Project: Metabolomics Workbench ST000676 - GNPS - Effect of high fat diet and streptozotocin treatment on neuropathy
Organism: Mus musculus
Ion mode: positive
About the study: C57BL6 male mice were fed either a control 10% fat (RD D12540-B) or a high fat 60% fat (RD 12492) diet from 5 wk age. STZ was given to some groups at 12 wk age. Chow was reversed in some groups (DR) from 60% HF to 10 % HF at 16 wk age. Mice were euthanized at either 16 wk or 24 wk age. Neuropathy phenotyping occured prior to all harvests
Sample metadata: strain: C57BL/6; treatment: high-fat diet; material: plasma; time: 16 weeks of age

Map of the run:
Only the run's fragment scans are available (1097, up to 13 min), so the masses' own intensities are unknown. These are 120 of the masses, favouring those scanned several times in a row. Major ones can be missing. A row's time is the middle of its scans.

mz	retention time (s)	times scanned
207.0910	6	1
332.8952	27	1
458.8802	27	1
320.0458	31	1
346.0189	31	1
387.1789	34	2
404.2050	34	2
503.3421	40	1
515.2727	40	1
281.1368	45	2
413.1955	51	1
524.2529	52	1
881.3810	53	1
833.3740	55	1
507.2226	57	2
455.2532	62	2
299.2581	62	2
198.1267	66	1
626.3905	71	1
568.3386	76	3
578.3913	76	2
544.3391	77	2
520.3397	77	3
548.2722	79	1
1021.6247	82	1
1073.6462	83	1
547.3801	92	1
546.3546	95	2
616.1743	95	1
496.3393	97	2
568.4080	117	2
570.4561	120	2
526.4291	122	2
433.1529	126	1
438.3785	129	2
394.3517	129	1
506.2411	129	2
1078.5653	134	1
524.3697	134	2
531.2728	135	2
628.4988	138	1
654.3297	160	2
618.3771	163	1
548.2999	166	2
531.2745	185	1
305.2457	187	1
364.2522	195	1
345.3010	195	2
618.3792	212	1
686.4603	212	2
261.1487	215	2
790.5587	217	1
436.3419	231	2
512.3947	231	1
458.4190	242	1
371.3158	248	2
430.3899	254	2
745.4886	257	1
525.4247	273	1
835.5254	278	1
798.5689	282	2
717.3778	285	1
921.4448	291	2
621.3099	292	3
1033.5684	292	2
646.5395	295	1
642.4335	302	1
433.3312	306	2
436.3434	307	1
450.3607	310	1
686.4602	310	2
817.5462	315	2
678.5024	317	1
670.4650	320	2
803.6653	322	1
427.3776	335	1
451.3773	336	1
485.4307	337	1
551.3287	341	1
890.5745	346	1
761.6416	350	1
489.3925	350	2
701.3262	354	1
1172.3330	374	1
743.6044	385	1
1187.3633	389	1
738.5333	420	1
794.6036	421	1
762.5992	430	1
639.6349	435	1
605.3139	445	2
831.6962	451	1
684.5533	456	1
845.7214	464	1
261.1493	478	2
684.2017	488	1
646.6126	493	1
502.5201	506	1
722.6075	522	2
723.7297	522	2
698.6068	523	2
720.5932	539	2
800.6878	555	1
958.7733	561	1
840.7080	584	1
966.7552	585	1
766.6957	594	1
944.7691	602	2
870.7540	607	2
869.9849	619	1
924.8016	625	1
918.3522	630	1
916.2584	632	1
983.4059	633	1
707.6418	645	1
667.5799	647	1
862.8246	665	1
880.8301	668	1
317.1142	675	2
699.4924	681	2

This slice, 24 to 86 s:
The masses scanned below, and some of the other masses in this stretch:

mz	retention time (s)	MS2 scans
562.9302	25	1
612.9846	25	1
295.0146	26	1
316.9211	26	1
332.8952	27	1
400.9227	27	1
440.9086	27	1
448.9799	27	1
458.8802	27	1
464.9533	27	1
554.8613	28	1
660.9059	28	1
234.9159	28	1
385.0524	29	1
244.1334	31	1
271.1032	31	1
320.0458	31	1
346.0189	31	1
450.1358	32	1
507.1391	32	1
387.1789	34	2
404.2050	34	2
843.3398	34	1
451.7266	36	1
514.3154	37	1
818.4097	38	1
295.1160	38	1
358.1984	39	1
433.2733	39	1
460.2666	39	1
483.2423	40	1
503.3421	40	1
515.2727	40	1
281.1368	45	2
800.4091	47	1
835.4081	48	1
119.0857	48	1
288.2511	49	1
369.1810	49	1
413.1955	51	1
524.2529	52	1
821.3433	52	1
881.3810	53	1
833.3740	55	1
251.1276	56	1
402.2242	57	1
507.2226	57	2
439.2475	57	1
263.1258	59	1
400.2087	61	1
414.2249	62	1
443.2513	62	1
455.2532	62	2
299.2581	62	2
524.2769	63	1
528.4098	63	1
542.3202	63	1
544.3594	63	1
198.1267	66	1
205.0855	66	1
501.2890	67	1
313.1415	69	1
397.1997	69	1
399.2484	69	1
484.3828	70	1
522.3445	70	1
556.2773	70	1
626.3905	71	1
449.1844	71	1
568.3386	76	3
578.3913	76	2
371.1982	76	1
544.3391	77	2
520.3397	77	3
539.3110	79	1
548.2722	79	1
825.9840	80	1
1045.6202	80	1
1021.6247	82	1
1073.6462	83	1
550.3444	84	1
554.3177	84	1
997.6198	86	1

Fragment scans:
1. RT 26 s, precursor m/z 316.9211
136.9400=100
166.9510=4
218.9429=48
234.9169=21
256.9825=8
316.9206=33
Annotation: Reads as salt cluster ion (C4H9O8PNaK2+).

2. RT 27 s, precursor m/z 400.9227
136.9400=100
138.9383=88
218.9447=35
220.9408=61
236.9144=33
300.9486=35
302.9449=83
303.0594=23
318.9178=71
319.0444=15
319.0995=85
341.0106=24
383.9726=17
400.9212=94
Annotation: Likely inorganic or metal-containing ion.

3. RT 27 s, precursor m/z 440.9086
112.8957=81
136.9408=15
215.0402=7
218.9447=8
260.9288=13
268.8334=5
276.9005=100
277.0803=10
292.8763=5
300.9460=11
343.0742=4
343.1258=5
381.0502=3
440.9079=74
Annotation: Likely inorganic or metal-containing ion.

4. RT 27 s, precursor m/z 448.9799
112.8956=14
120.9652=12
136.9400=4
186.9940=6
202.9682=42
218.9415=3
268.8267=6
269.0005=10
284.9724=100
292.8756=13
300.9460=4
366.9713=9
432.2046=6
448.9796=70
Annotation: Likely inorganic or metal-containing ion.

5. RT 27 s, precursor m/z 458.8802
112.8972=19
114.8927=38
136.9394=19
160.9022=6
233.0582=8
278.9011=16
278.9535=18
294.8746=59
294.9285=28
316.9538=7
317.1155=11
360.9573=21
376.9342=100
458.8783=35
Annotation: Likely inorganic or metal-containing ion.

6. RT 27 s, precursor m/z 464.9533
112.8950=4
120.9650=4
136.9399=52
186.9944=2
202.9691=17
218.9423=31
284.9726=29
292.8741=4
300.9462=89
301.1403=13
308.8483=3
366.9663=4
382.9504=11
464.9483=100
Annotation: Likely inorganic or metal-containing ion.

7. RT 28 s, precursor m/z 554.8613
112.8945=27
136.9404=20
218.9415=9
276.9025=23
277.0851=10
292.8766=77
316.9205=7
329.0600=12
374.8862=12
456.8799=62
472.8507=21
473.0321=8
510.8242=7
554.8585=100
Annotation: Likely inorganic or metal-containing ion.

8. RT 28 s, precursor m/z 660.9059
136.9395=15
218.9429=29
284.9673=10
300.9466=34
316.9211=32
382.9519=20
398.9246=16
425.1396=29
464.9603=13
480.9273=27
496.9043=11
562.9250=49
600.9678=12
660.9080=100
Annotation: Likely inorganic or metal-containing ion.

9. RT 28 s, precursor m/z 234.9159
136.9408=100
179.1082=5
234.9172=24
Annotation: Reads as salt cluster ion (C2H6O6PK2+). A better scan would help confirm this.

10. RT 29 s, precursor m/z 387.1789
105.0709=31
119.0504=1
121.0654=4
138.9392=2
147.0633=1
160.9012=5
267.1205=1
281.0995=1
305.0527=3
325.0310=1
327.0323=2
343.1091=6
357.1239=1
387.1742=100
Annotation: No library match. Formula: undetermined. By mass alone: 121.0654 C8H9O+, 105.0709 C8H9+.

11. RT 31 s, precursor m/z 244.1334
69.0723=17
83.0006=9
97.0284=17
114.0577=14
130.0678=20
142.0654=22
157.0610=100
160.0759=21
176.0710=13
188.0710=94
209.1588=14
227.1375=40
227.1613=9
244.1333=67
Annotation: The ion is C15H18NO2+. A better scan would help confirm this.

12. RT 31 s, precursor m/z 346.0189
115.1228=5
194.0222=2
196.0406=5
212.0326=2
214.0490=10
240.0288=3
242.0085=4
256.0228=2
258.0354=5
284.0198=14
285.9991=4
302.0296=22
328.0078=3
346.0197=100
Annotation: Likely metal adduct ion.

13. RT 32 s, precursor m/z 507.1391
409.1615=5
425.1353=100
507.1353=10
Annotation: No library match. Candidate ion formulas, none certain: C23H29ClNaO9+, score 0.14.

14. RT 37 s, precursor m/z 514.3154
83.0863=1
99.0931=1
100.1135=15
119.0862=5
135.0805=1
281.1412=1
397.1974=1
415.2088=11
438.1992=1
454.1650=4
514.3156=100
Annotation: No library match. Formula: undetermined. By mass alone: 119.0862 C9H11+, 83.0863 C6H11+.

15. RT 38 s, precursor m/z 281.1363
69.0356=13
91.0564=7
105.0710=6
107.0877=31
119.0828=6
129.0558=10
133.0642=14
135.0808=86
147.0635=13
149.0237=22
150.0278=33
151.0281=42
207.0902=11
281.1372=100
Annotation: The ion is C15H21O5+. A better scan would help confirm this.

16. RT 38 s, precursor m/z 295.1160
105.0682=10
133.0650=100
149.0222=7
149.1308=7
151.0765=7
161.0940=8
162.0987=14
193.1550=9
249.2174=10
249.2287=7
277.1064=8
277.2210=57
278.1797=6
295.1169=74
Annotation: Ion formula probably C15H19O6+. A better scan would help confirm this.

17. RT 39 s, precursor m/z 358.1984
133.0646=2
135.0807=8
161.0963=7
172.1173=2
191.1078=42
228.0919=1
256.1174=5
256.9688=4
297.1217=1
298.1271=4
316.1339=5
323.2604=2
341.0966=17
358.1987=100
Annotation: Likely Bisphenol A diglycidyl ether, CC(C)(c1ccc(OCC2CO2)cc1)c1ccc(OCC2CO2)cc1 (C21H24O4, [M+NH4]+). Likely class: Benzene and substituted derivatives. A better scan would help confirm this.
Ranked candidates for C21H24O4 [M+NH4]+:
Bisphenol A diglycidyl ether, CC(C)(c1ccc(OCC2CO2)cc1)c1ccc(OCC2CO2)cc1 0.73
something else 0.27

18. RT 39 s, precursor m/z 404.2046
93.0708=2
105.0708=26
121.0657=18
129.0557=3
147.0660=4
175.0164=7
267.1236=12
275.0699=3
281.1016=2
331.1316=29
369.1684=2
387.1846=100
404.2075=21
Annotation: Ion formula probably C22H30NO6+. Much of the strong signal is not assigned to this ion.

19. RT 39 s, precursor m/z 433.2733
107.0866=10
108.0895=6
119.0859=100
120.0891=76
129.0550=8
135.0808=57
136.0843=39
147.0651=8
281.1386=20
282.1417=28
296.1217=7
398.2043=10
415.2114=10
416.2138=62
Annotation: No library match. Formula: undetermined. By mass alone: 135.0808 C9H11O+, 119.0859 C9H11+, 107.0866 C8H11+.

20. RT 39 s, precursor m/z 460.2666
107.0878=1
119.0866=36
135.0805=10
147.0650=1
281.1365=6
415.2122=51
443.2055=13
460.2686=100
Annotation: Ion formula probably C26H38NO6+.

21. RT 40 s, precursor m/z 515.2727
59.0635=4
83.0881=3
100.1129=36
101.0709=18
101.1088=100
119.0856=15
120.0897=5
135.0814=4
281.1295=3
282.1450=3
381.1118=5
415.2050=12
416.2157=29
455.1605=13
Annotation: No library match. Formula: undetermined. By mass alone: 119.0856 C9H11+, 101.0709 C4H9N2O+, 100.1129 C6H14N+.

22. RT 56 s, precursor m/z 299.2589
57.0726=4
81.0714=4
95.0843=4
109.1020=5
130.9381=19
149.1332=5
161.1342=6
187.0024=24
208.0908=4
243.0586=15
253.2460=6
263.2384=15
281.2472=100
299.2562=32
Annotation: Ion C18H35O3+, likely [M+H]+ of C18H34O3; structure open. A better scan would help confirm this.
Ranked candidates for C18H34O3 [M+H]+:
10-Oxooctadecanoic acid, CCCCCCCCC(=O)CCCCCCCCC(=O)O 0.10
12-Oxooctadecanoic acid, CCCCCCC(=O)CCCCCCCCCCC(=O)O 0.06
4-Oxooctadecanoic acid, CCCCCCCCCCCCCCC(=O)CCC(=O)O 0.03
something else 0.81

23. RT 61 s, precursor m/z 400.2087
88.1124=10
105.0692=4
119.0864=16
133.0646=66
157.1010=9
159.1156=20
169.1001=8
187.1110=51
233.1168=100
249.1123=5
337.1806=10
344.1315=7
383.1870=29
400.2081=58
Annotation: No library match. Candidate ion formulas, none certain: C23H30NO5+, score 0.17. By mass alone: 157.1010 C12H13+, 119.0864 C9H11+, 88.1124 C5H14N+.

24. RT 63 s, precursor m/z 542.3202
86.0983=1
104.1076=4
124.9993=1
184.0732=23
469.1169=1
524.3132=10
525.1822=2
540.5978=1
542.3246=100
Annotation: C28H48NO7P, seen as [M+H]+: LPC 20:5. Compound class: lysophosphatidylcholine.

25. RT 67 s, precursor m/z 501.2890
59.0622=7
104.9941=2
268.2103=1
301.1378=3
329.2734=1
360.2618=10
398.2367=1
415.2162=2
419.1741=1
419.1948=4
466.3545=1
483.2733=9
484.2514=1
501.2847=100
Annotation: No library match. Formula: undetermined.

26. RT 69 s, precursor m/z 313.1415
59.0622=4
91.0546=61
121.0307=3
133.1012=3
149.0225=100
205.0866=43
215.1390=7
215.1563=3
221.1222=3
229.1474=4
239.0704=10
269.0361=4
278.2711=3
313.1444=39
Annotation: [M+H]+ of C19H20O4; probably Benzyl butyl phthalate, CCCCOC(=O)c1ccccc1C(=O)OCc1ccccc1 or a near isomer. Likely class: Benzene and substituted derivatives.

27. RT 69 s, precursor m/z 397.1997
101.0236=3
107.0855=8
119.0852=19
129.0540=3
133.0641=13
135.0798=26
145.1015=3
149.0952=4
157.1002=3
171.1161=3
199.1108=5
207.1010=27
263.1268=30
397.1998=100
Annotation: Ion formula probably C24H29O5+.
Ranked candidates for C24H30O6 [M+H-H2O]+:
Dimethyldibenzylidene sorbitol, Cc1ccc(C2OC3COC(c4ccc(C)c(C)c4)OC3C(C(O)CO)O2)cc1C 0.10
Cc1cc(C)cc(C2OC3COC(c4cc(C)cc(C)c4)OC3C(C(O)CO)O2)c1 0.03
something else 0.87

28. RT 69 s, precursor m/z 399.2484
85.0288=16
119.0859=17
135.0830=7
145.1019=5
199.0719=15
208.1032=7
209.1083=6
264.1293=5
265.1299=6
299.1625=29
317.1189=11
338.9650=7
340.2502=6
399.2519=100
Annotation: Tri(butoxyethyl)phosphate, CCCCOCCOP(=O)(OCCOCCCC)OCCOCCCC or a close isomer (C18H39O7P, [M+H]+). A better scan would help confirm this.
Ranked candidates for C18H39O7P [M+H]+:
Tri(butoxyethyl)phosphate, CCCCOCCOP(=O)(OCCOCCCC)OCCOCCCC 0.13
something else 0.87

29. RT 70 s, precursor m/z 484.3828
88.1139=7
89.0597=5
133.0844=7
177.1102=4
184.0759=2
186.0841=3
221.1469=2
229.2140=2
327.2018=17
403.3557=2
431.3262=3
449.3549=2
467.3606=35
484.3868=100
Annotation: [M+NH4]+ of C24H50O8; a weak lead is CCCCCCCCCCOCCOCCOCCOCCOCCOCCOCCO or something close to it. Likely class: Organooxygen compounds. A better scan would help confirm this.

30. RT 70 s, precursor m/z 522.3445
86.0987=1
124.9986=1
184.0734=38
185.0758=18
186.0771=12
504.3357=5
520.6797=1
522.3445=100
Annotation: A weak lead: LPC 18:2, C26H50NO7P, [M+H]+. What was isolated is the M+2 isotope of that ion.

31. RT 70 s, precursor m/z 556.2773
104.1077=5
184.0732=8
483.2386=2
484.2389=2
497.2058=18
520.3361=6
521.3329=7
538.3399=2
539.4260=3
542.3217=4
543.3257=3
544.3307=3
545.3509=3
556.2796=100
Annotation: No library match. Formula: undetermined. Precursor loses C3H9N to 497.2058. By mass alone: 104.1077 C5H14NO+. Often a marker: 104.1077 (choline); isomers are possible.

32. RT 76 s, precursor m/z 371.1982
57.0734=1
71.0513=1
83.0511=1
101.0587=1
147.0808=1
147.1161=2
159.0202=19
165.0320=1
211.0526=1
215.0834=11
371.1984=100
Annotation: Likely metal adduct ion.

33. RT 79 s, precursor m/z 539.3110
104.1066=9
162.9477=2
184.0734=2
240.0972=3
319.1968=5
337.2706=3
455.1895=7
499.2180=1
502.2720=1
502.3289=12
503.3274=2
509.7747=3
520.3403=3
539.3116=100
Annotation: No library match. Formula: undetermined. By mass alone: 104.1066 C5H14NO+. Often a marker: 104.1066 (choline); isomers are possible.

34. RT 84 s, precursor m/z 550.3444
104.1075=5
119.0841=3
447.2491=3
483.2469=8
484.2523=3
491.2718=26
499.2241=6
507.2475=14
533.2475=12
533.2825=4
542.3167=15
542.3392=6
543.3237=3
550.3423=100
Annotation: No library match. Formula: undetermined. Precursor loses C3H9N to 491.2718. By mass alone: 104.1075 C5H14NO+. Often a marker: 104.1075 (choline); isomers are possible.

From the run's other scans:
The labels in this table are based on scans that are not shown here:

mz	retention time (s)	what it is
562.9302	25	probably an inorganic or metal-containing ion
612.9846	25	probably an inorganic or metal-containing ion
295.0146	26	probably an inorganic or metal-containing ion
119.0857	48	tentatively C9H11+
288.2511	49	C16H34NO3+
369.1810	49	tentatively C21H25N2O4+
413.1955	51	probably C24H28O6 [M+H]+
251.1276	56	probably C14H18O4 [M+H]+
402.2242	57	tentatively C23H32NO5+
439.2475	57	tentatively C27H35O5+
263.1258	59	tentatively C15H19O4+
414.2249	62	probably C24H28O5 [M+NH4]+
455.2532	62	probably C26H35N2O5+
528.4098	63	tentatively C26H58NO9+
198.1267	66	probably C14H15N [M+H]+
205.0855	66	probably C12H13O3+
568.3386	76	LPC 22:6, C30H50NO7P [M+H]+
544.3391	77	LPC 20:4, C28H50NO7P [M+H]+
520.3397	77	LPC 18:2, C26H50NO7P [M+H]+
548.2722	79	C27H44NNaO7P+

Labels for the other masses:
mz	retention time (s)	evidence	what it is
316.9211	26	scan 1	probably a salt cluster ion
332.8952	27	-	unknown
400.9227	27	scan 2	probably an inorganic or metal-containing ion
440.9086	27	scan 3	probably an inorganic or metal-containing ion
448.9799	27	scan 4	probably an inorganic or metal-containing ion
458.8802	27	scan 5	probably an inorganic or metal-containing ion
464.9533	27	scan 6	probably an inorganic or metal-containing ion
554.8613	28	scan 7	probably an inorganic or metal-containing ion
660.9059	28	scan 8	probably an inorganic or metal-containing ion
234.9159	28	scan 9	probably a salt cluster ion
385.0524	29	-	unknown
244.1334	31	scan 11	probably C15H18NO2+
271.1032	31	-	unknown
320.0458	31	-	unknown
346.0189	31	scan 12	probably a metal adduct ion
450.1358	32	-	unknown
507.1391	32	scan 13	unknown
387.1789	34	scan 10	unknown
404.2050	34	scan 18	tentatively C22H30NO6+ (the spectrum may be mixed)
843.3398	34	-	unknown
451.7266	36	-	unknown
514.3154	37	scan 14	unknown
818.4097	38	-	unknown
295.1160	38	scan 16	tentatively C15H19O6+
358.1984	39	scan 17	likely Bisphenol A diglycidyl ether, C21H24O4 [M+NH4]+, usually a lab contaminant
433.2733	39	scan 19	unknown
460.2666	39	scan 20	tentatively C26H38NO6+
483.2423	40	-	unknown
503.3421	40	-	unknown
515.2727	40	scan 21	unknown
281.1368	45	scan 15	probably C15H21O5+
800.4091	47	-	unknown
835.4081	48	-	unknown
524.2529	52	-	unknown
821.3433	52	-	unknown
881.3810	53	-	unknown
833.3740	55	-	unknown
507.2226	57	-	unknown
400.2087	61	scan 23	unknown
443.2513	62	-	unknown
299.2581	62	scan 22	probably C18H34O3 [M+H]+
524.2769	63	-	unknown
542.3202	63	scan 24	putatively LPC 20:5, C28H48NO7P [M+H]+
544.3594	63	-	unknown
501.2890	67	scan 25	unknown
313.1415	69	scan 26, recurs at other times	likely Benzyl butyl phthalate or an isomer, C19H20O4 [M+H]+, usually a lab contaminant (perhaps background, or a peak's tail)
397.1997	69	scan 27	tentatively C24H29O5+
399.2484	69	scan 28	likely Tri(butoxyethyl)phosphate or an isomer, C18H39O7P [M+H]+, usually a lab contaminant
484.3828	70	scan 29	tentatively CCCCCCCCCCOCCOCCOCCOCCOCCOCCOCCO or an isomer, C24H50O8 [M+NH4]+, usually a lab contaminant
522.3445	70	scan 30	perhaps an isotope peak of C26H51NO7P+
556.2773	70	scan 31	unknown
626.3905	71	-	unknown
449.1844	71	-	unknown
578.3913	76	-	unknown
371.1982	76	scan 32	probably a metal adduct ion
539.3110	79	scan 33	unknown
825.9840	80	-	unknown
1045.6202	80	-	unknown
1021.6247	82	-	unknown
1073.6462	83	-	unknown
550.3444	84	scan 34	unknown
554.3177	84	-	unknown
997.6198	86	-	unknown